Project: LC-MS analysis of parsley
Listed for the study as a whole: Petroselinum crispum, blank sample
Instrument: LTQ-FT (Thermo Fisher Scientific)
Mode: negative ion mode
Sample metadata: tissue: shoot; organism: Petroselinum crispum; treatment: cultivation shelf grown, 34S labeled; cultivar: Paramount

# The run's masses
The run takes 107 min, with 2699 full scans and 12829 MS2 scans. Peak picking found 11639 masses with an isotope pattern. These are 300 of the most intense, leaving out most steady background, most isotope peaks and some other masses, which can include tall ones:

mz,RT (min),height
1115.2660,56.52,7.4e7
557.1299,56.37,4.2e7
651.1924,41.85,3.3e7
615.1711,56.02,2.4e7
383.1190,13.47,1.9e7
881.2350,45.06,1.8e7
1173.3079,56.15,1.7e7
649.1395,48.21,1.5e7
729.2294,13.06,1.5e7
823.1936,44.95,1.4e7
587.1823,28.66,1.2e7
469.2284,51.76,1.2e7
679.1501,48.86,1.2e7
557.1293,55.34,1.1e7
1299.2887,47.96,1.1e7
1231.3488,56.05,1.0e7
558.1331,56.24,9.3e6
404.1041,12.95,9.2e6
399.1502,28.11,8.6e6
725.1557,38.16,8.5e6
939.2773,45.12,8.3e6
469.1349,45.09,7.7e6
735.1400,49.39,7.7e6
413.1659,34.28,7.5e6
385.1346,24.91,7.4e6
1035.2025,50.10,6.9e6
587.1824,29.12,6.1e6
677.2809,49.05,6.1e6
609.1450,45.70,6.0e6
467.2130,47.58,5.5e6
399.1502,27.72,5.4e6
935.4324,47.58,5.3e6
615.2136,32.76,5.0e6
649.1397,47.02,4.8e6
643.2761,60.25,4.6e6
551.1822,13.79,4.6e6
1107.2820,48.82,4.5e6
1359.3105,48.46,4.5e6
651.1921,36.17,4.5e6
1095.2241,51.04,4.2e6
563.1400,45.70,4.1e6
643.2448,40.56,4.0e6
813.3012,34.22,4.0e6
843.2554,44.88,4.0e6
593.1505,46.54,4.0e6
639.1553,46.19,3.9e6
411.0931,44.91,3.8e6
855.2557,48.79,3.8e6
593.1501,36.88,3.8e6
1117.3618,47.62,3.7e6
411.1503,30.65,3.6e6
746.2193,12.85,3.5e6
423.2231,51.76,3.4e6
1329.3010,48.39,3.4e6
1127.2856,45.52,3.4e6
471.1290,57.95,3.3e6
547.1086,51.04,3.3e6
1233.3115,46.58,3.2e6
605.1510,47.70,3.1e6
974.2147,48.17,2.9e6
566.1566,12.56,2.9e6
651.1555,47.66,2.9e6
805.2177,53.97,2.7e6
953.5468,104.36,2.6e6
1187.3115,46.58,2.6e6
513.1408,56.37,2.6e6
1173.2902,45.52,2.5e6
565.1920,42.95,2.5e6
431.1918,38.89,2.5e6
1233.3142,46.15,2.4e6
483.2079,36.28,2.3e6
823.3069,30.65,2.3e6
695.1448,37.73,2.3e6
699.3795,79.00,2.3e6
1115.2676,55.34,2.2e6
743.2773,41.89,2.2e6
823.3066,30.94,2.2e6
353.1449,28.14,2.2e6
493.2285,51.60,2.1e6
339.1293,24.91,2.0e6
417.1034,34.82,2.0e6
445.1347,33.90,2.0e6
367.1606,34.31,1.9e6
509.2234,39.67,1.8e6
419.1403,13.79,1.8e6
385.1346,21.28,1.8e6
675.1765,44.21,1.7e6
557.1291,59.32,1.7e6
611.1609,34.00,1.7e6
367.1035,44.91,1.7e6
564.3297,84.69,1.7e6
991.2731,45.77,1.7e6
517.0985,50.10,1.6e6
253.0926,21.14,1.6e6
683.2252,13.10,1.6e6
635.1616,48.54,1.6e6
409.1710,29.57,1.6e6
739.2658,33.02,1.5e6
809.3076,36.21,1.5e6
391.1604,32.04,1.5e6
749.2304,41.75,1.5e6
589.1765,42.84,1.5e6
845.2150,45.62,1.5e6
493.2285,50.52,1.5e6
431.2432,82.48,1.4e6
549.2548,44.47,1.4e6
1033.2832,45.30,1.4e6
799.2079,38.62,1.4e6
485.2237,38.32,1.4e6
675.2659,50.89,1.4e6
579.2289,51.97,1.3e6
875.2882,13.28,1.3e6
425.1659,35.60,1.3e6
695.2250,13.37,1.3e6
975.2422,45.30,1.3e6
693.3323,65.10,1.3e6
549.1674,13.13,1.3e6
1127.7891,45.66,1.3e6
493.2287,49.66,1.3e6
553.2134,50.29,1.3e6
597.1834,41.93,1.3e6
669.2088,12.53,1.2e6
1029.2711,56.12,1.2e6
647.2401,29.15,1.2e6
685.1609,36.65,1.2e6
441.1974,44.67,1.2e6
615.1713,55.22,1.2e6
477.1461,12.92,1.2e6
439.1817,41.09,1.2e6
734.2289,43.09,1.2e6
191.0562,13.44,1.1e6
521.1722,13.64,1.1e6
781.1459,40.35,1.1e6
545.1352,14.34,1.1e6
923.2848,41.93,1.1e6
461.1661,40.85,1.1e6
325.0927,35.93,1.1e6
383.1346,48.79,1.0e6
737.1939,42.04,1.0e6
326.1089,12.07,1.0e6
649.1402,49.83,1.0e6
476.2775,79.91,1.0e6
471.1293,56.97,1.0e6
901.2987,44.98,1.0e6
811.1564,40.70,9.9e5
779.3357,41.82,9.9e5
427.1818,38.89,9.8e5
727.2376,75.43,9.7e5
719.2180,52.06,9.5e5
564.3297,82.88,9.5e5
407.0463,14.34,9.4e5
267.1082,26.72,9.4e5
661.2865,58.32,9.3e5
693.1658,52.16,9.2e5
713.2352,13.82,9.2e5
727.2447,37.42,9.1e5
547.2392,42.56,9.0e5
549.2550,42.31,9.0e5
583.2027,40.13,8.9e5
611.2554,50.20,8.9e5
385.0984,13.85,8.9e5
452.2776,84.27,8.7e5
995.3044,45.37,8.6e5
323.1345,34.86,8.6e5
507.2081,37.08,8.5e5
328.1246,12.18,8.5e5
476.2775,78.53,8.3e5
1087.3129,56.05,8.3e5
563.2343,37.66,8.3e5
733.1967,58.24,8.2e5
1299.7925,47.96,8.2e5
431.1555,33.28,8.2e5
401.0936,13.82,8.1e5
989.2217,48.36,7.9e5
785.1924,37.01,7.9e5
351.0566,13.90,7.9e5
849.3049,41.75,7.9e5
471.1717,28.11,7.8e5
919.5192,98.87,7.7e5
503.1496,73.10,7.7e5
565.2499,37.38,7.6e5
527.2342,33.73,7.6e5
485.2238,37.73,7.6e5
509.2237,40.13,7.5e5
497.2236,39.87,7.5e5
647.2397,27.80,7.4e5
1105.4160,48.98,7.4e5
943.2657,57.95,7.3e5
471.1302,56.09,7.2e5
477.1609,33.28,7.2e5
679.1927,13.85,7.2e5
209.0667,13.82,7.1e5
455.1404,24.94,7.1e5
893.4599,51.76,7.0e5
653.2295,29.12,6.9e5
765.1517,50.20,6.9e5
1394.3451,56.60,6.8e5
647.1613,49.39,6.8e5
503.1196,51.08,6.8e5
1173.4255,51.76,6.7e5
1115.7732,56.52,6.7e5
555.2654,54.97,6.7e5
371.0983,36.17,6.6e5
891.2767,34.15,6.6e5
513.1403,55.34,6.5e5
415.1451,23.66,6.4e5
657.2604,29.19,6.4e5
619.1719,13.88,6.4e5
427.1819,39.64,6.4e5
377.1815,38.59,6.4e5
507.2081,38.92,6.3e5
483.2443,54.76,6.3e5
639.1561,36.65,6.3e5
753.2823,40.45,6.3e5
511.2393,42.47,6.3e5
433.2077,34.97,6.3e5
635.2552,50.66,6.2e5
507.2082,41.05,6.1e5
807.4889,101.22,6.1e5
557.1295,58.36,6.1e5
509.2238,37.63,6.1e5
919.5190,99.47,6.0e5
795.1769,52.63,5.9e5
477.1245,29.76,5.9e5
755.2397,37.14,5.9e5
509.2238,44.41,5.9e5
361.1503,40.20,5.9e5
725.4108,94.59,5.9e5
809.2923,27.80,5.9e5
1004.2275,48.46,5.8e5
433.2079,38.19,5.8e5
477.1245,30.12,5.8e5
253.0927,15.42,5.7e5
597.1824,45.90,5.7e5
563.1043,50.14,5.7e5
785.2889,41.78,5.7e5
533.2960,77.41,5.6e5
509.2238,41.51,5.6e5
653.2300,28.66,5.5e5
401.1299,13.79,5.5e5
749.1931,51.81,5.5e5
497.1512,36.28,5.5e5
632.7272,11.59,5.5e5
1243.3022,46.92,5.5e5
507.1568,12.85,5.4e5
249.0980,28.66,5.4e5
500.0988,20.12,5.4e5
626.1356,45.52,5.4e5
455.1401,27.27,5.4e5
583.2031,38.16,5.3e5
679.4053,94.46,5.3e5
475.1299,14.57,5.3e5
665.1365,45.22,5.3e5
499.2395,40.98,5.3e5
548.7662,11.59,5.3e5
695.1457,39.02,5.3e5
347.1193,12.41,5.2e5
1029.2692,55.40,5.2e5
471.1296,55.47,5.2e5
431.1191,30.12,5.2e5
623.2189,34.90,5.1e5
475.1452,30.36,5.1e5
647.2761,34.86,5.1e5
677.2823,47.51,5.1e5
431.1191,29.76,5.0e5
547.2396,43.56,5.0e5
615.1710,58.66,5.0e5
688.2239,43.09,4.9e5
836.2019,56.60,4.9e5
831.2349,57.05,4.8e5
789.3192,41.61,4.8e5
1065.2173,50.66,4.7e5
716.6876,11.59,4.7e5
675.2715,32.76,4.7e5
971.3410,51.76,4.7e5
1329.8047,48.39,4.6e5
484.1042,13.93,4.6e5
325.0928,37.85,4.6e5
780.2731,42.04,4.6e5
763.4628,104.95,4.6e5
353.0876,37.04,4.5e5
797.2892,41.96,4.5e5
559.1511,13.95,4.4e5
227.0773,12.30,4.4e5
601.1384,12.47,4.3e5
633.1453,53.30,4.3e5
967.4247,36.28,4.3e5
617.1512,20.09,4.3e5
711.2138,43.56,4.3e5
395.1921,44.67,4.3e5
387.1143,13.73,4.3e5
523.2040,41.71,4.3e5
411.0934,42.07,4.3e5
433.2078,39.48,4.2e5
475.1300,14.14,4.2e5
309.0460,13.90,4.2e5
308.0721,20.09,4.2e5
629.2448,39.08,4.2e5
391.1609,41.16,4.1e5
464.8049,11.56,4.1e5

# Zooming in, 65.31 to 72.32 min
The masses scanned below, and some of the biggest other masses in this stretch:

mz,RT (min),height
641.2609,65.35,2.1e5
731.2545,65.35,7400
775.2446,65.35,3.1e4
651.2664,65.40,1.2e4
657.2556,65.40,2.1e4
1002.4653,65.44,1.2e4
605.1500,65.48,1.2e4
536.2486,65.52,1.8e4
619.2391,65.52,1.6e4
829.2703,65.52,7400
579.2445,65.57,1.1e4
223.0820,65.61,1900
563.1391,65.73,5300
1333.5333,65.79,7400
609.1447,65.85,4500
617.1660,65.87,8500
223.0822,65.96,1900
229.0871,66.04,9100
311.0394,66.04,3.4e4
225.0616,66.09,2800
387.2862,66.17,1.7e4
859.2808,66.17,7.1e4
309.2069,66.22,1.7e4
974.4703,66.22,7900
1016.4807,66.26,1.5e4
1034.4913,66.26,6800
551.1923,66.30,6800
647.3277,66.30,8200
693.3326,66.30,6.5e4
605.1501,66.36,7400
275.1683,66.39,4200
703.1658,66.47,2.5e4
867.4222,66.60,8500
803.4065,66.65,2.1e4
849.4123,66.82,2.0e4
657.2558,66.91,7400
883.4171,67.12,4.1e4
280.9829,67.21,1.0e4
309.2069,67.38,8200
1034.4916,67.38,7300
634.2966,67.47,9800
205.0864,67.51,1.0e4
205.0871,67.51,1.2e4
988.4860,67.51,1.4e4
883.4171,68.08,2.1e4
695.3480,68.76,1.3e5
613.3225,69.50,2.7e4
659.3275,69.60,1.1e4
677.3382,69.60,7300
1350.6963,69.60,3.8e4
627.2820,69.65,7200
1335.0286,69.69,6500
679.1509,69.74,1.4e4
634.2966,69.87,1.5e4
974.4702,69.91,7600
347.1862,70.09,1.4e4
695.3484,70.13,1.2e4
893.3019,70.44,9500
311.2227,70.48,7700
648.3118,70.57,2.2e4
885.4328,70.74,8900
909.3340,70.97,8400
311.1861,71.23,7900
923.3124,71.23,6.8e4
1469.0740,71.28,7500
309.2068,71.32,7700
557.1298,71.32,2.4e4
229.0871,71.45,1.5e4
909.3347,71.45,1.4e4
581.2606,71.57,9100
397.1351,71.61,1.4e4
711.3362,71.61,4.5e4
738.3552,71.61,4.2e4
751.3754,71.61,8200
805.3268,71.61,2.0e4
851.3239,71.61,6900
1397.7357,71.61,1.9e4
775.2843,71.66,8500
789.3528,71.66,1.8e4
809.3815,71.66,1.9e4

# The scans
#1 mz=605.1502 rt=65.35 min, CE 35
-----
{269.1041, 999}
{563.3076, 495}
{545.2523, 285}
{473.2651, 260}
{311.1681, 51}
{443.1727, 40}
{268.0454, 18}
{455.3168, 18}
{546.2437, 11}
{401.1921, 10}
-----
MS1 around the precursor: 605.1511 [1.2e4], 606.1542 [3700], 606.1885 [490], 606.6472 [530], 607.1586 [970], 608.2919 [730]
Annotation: Composition C28H29O15-; not identified further. This scan alone may not settle the call. Some main peaks are unassigned, so the spectrum may be mixed.

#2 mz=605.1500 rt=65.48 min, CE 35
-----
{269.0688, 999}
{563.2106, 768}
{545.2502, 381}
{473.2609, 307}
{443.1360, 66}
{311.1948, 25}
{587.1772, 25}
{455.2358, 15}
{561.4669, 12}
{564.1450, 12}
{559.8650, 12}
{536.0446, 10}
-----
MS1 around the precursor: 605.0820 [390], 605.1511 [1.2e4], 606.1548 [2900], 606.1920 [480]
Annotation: Ion formula probably C28H29O15-. Some main peaks are unassigned, so the spectrum may be mixed.

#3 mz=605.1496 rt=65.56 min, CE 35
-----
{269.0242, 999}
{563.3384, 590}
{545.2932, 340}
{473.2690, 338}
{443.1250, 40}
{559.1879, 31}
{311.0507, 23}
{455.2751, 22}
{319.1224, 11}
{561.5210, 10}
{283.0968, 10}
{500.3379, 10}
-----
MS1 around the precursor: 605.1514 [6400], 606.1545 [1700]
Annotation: Composition C28H29O15-; not identified further. This scan alone may not settle the call. Some main peaks are unassigned, so the spectrum may be mixed.

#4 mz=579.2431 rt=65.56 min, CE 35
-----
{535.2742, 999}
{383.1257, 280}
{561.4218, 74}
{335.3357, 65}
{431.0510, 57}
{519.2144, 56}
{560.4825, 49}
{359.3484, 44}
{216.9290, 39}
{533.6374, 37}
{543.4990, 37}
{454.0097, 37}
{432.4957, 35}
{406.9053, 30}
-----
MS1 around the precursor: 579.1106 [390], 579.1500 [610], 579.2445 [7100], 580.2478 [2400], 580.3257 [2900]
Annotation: Formula candidates: C31H36FN4O4S-, score 0.11.

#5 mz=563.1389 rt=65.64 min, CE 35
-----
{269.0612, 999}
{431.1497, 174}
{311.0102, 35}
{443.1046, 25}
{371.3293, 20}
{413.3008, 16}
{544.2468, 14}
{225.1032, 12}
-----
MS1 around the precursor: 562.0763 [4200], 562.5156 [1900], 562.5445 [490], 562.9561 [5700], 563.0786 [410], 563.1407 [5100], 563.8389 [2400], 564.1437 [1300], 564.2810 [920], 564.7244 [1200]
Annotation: Ion formula probably C26H27O14-. This scan alone may not settle the call. The spectrum may be mixed.

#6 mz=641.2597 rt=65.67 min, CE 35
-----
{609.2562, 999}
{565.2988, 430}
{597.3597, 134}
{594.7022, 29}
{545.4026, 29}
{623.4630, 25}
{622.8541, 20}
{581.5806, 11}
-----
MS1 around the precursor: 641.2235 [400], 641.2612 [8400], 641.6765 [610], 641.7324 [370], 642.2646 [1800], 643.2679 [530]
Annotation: Formula candidates: C36H38FN4O4S-, score 0.11.

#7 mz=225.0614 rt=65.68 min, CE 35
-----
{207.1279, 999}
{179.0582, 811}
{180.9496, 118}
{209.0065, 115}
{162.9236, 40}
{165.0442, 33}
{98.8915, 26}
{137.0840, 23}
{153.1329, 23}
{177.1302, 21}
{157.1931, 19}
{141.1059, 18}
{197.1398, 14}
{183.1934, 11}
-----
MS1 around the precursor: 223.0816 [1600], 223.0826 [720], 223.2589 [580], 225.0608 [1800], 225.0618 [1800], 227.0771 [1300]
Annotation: Ion formula probably C7H13O8-. Some main peaks are unassigned, so the spectrum may be mixed.

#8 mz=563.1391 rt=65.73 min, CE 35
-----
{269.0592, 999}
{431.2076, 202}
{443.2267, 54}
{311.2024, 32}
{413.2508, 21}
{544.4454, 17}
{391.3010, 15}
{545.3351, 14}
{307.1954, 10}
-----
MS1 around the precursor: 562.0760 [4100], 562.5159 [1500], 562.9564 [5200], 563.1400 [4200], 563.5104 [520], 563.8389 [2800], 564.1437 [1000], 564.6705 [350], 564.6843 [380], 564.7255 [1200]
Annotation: Ion formula probably C26H27O14-. This scan alone may not settle the call. The spectrum may be mixed.

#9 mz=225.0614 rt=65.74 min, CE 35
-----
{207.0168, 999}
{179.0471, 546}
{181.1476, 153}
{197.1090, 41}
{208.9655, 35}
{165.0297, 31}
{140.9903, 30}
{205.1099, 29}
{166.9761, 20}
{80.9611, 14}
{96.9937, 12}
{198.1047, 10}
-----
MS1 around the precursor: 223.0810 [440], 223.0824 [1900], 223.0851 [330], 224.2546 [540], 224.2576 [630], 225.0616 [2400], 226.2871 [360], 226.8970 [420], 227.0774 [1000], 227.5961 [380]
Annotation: Ion formula probably C7H13O8-. Some main peaks are unassigned, so the spectrum may be mixed.

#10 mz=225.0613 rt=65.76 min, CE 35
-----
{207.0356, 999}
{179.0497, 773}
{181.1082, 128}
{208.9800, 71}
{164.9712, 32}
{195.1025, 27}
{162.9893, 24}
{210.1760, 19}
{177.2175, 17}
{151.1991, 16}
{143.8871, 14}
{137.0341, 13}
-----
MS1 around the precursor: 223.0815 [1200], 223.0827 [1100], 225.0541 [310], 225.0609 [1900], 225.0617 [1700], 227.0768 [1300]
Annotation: Ion formula probably C7H13O8-. This scan alone may not settle the call. Some main peaks are unassigned, so the spectrum may be mixed. The spectrum may be mixed.

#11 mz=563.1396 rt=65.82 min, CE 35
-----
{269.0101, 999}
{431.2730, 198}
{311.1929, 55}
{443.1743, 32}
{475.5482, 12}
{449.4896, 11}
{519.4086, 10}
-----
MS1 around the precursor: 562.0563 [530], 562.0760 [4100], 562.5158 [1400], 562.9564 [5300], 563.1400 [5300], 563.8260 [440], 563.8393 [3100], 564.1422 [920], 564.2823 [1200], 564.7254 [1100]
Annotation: Ion formula probably C26H27O14-. The spectrum may be mixed.
Chance of each structure for C26H28O14 [M-H]-: Schaftoside, O=c1cc(-c2ccc(O)cc2)oc2c(C3OCC(O)C(O)C3O)c(O)c(C3OC(CO)C(O)C(O)C3O)c(O)c12: 0.17 | not listed: 0.83

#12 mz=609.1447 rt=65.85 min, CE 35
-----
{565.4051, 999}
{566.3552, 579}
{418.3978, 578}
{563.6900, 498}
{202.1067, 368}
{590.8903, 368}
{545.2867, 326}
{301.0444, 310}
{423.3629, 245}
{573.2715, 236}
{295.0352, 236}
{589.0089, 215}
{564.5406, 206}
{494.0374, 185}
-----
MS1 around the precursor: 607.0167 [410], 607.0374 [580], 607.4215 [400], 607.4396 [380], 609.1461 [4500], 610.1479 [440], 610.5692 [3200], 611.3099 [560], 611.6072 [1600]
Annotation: Ion formula probably C27H29O16-. This scan alone may not settle the call. Some main peaks are unassigned, so the spectrum may be mixed.

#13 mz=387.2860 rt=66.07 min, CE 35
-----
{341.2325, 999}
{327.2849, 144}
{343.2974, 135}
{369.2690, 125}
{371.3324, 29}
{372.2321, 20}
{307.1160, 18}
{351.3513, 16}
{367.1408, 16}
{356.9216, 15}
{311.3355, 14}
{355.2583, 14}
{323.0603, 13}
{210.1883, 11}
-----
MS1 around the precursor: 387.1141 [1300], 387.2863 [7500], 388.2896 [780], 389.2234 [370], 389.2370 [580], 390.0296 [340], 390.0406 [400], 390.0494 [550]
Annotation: Formula candidates: C20H39N2O5-, score 0.58. Top candidate: [M-H]- of C20H40N2O5. Under C20H39N2O5-: assigned product ions: 343.2974 C19H39N2O3-, 341.2325 C19H33O5-. Mass differences fit CO2 to 343.2974.

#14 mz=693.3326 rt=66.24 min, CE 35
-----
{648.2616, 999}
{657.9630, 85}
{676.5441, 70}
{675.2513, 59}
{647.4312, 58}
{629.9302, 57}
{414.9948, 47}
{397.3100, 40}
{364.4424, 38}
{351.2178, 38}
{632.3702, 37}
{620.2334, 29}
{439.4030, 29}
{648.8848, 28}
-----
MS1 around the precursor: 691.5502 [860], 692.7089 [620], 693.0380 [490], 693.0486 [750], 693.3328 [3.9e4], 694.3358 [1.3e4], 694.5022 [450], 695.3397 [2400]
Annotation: Formula candidates: C32H53O16-, score 0.30.

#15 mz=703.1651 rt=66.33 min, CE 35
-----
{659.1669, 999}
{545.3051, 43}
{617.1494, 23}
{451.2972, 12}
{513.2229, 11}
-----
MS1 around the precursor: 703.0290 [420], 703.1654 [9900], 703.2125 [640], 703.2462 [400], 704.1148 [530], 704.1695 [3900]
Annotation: Formula candidates: C28H35N2O17S-, score 0.42.

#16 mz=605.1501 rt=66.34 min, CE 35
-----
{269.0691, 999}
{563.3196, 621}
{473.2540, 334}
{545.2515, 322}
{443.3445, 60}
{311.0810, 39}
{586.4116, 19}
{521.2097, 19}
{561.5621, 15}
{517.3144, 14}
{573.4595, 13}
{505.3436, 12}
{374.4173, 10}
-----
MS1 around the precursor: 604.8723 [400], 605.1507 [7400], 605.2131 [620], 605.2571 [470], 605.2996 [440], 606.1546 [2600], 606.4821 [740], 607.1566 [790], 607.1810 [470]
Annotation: Composition C28H29O15-; not identified further. This scan alone may not settle the call. Some main peaks are unassigned, so the spectrum may be mixed.

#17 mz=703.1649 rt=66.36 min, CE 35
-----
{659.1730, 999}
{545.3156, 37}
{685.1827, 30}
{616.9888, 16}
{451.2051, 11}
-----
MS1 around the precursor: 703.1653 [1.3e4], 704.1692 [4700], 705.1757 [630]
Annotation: Formula candidates: C29H36O18P-, score 0.53. Top candidate: [M-H]- of C29H37O18P.

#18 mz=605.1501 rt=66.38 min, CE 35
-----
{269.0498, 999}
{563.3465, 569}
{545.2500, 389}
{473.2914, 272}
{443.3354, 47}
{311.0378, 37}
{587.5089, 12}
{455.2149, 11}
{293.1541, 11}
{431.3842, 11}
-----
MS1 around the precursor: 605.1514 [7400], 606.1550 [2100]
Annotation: Composition C28H29O15-; not identified further. This scan alone may not settle the call. Some main peaks are unassigned, so the spectrum may be mixed.

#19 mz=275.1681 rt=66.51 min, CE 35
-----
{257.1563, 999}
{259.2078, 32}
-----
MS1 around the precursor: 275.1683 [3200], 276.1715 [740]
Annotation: Ion formula probably C14H27O3S-. This scan alone may not settle the call.

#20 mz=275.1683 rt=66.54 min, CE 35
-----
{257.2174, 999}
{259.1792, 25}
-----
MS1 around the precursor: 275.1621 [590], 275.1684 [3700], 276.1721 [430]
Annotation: Ion formula probably C14H27O3S-. This scan alone may not settle the call. Some main peaks are unassigned, so the spectrum may be mixed.

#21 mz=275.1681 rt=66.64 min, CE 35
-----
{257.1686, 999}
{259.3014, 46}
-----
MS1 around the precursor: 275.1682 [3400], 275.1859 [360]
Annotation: Ion formula probably C14H27O3S-. This scan alone may not settle the call. Some main peaks are unassigned, so the spectrum may be mixed.

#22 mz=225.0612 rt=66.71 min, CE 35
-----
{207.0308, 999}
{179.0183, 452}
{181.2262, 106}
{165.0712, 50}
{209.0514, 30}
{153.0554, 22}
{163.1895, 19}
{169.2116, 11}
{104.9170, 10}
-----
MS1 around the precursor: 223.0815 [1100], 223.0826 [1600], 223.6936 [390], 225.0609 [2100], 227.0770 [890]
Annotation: Ion formula probably C7H13O8-. This scan alone may not settle the call. Some main peaks are unassigned, so the spectrum may be mixed.

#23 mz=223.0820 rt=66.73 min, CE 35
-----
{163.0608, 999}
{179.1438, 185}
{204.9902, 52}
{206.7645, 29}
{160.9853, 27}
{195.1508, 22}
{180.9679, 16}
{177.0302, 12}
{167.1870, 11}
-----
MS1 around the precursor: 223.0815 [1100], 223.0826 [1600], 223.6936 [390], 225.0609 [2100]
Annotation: Composition C8H15O7-; not identified further.
Fragment ions: m/z 163.0608 C6H11O5-

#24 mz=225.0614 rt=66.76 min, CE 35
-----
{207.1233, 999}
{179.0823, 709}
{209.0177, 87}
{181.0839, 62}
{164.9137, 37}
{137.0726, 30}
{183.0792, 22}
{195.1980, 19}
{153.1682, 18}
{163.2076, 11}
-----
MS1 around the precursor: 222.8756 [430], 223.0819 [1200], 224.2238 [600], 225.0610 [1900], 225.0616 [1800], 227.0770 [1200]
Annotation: Ion formula probably C7H13O8-. This scan alone may not settle the call. Some main peaks are unassigned, so the spectrum may be mixed.

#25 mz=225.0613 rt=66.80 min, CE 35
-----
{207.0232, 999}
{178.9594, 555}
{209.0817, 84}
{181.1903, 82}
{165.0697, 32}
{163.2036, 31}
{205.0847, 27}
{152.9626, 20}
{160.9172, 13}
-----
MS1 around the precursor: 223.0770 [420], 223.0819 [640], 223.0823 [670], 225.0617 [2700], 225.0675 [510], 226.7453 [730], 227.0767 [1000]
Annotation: Ion formula probably C7H13O8-. This scan alone may not settle the call. Some main peaks are unassigned, so the spectrum may be mixed.

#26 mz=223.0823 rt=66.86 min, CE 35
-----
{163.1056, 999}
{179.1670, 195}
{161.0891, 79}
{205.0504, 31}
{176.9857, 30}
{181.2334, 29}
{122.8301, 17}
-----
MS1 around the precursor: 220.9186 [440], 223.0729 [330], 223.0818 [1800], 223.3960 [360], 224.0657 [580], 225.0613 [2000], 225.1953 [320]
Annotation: Composition C8H15O7-; not identified further. This scan alone may not settle the call. Some main peaks are unassigned, so the spectrum may be mixed.

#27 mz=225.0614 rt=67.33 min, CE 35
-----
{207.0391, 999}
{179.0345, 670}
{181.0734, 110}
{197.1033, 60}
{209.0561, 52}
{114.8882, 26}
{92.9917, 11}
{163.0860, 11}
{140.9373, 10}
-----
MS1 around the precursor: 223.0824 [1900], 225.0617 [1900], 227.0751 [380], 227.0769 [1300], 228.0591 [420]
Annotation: Ion formula probably C7H13O8-. Some main peaks are unassigned, so the spectrum may be mixed.

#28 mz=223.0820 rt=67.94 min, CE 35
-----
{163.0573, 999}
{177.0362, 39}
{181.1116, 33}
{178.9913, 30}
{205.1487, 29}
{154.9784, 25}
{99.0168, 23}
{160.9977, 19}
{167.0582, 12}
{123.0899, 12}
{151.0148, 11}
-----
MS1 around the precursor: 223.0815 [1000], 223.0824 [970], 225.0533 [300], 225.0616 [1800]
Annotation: Ion formula probably C8H15O7-. Some main peaks are unassigned, so the spectrum may be mixed.

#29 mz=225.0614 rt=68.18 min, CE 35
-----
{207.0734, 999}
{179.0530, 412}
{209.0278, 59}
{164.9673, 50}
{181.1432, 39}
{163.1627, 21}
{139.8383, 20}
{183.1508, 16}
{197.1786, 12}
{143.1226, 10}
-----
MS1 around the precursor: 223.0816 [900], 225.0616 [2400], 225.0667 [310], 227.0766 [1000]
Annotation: Ion formula probably C7H13O8-. This scan alone may not settle the call. Some main peaks are unassigned, so the spectrum may be mixed.

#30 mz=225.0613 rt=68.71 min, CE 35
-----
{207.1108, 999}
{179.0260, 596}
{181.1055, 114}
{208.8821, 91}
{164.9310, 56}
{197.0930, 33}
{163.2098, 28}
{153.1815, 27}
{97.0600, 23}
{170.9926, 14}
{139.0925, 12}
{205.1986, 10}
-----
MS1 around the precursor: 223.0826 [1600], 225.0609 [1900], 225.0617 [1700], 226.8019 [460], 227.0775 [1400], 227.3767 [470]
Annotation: Ion formula probably C7H13O8-. This ion alone may not settle the call. Some main peaks are unassigned, so the spectrum may be mixed.

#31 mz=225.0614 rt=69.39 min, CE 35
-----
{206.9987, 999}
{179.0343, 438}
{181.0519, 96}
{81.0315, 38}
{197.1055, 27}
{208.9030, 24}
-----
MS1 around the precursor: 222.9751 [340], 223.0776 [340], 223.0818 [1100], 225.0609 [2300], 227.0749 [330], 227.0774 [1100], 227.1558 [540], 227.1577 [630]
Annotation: Ion formula probably C7H13O8-. Some main peaks are unassigned, so the spectrum may be mixed.

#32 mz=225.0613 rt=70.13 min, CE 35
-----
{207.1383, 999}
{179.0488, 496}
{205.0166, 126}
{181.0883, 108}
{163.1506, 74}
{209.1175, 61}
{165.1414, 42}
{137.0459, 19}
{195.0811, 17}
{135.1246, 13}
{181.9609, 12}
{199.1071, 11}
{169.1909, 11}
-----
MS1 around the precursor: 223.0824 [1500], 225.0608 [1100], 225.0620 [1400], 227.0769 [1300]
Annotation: Ion formula probably C7H13O8-. This ion alone may not settle the call. Some main peaks are unassigned, so the spectrum may be mixed.

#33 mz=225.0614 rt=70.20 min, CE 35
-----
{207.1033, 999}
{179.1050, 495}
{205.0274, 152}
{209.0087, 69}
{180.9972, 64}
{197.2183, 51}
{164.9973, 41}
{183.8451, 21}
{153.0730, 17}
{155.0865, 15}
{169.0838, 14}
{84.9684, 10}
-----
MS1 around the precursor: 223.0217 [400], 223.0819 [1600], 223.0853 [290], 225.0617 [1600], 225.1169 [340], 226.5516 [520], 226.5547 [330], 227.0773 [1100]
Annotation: Ion formula probably C7H13O8-. This ion alone may not settle the call. Some main peaks are unassigned, so the spectrum may be mixed.

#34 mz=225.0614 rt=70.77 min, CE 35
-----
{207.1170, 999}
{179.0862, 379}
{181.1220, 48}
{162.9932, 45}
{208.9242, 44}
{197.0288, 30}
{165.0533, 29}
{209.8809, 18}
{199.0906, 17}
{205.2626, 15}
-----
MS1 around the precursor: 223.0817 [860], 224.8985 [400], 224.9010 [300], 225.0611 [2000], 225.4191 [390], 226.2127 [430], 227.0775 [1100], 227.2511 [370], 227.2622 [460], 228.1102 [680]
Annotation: Ion formula probably C7H13O8-. This ion alone may not settle the call. Some main peaks are unassigned, so the spectrum may be mixed.

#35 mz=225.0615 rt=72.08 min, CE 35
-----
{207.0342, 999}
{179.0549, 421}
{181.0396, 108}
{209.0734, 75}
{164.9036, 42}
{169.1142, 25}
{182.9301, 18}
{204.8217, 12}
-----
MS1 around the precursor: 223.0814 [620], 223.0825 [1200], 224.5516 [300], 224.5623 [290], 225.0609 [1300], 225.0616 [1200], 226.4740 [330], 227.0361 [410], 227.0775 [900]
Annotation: Ion formula probably C7H13O8-. Some main peaks are unassigned, so the spectrum may be mixed. The spectrum may be mixed.

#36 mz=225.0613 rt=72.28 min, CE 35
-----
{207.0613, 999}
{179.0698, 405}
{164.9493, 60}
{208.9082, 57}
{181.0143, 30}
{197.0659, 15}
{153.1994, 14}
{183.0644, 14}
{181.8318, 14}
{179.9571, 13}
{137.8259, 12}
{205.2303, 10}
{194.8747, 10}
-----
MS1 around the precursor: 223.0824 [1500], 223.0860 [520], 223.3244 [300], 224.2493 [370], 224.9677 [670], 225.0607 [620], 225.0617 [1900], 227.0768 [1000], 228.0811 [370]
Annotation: Ion formula probably C7H13O8-. This ion alone may not settle the call. Some main peaks are unassigned, so the spectrum may be mixed.

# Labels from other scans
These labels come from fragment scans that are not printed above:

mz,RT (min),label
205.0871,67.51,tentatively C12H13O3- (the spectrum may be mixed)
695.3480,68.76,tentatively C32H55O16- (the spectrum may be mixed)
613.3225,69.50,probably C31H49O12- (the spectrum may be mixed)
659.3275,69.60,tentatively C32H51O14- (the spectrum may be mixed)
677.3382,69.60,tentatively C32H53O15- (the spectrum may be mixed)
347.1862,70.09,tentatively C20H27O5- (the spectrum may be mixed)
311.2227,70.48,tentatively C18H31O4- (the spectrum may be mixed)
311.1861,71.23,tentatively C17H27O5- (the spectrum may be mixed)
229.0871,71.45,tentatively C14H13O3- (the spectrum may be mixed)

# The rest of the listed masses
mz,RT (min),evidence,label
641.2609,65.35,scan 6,unknown
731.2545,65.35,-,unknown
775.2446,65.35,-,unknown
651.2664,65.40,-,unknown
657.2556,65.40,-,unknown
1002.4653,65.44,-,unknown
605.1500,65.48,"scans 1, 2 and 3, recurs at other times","probably C28H29O15- (the spectrum may be mixed) (perhaps background, or a peak's tail)"
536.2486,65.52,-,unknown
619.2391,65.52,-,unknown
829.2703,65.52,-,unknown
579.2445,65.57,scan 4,unknown
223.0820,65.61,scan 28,tentatively C8H15O7- (the spectrum may be mixed)
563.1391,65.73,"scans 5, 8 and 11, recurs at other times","tentatively C26H27O14- (the spectrum may be mixed) (perhaps background, or a peak's tail)"
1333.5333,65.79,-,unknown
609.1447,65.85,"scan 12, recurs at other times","tentatively C27H29O16- (the spectrum may be mixed) (perhaps background, or a peak's tail)"
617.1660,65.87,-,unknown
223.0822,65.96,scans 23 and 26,C8H15O7-
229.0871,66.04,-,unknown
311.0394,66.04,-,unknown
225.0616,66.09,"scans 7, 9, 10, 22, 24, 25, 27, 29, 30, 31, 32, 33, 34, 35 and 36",tentatively C7H13O8- (the spectrum may be mixed)
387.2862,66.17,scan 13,unknown
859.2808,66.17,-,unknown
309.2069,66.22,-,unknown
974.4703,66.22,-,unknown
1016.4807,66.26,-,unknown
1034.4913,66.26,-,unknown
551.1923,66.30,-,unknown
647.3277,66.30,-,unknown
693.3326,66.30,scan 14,unknown
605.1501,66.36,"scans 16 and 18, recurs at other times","probably C28H29O15- (the spectrum may be mixed) (perhaps background, or a peak's tail)"
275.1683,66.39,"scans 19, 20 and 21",tentatively C14H27O3S-
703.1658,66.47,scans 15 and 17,unknown
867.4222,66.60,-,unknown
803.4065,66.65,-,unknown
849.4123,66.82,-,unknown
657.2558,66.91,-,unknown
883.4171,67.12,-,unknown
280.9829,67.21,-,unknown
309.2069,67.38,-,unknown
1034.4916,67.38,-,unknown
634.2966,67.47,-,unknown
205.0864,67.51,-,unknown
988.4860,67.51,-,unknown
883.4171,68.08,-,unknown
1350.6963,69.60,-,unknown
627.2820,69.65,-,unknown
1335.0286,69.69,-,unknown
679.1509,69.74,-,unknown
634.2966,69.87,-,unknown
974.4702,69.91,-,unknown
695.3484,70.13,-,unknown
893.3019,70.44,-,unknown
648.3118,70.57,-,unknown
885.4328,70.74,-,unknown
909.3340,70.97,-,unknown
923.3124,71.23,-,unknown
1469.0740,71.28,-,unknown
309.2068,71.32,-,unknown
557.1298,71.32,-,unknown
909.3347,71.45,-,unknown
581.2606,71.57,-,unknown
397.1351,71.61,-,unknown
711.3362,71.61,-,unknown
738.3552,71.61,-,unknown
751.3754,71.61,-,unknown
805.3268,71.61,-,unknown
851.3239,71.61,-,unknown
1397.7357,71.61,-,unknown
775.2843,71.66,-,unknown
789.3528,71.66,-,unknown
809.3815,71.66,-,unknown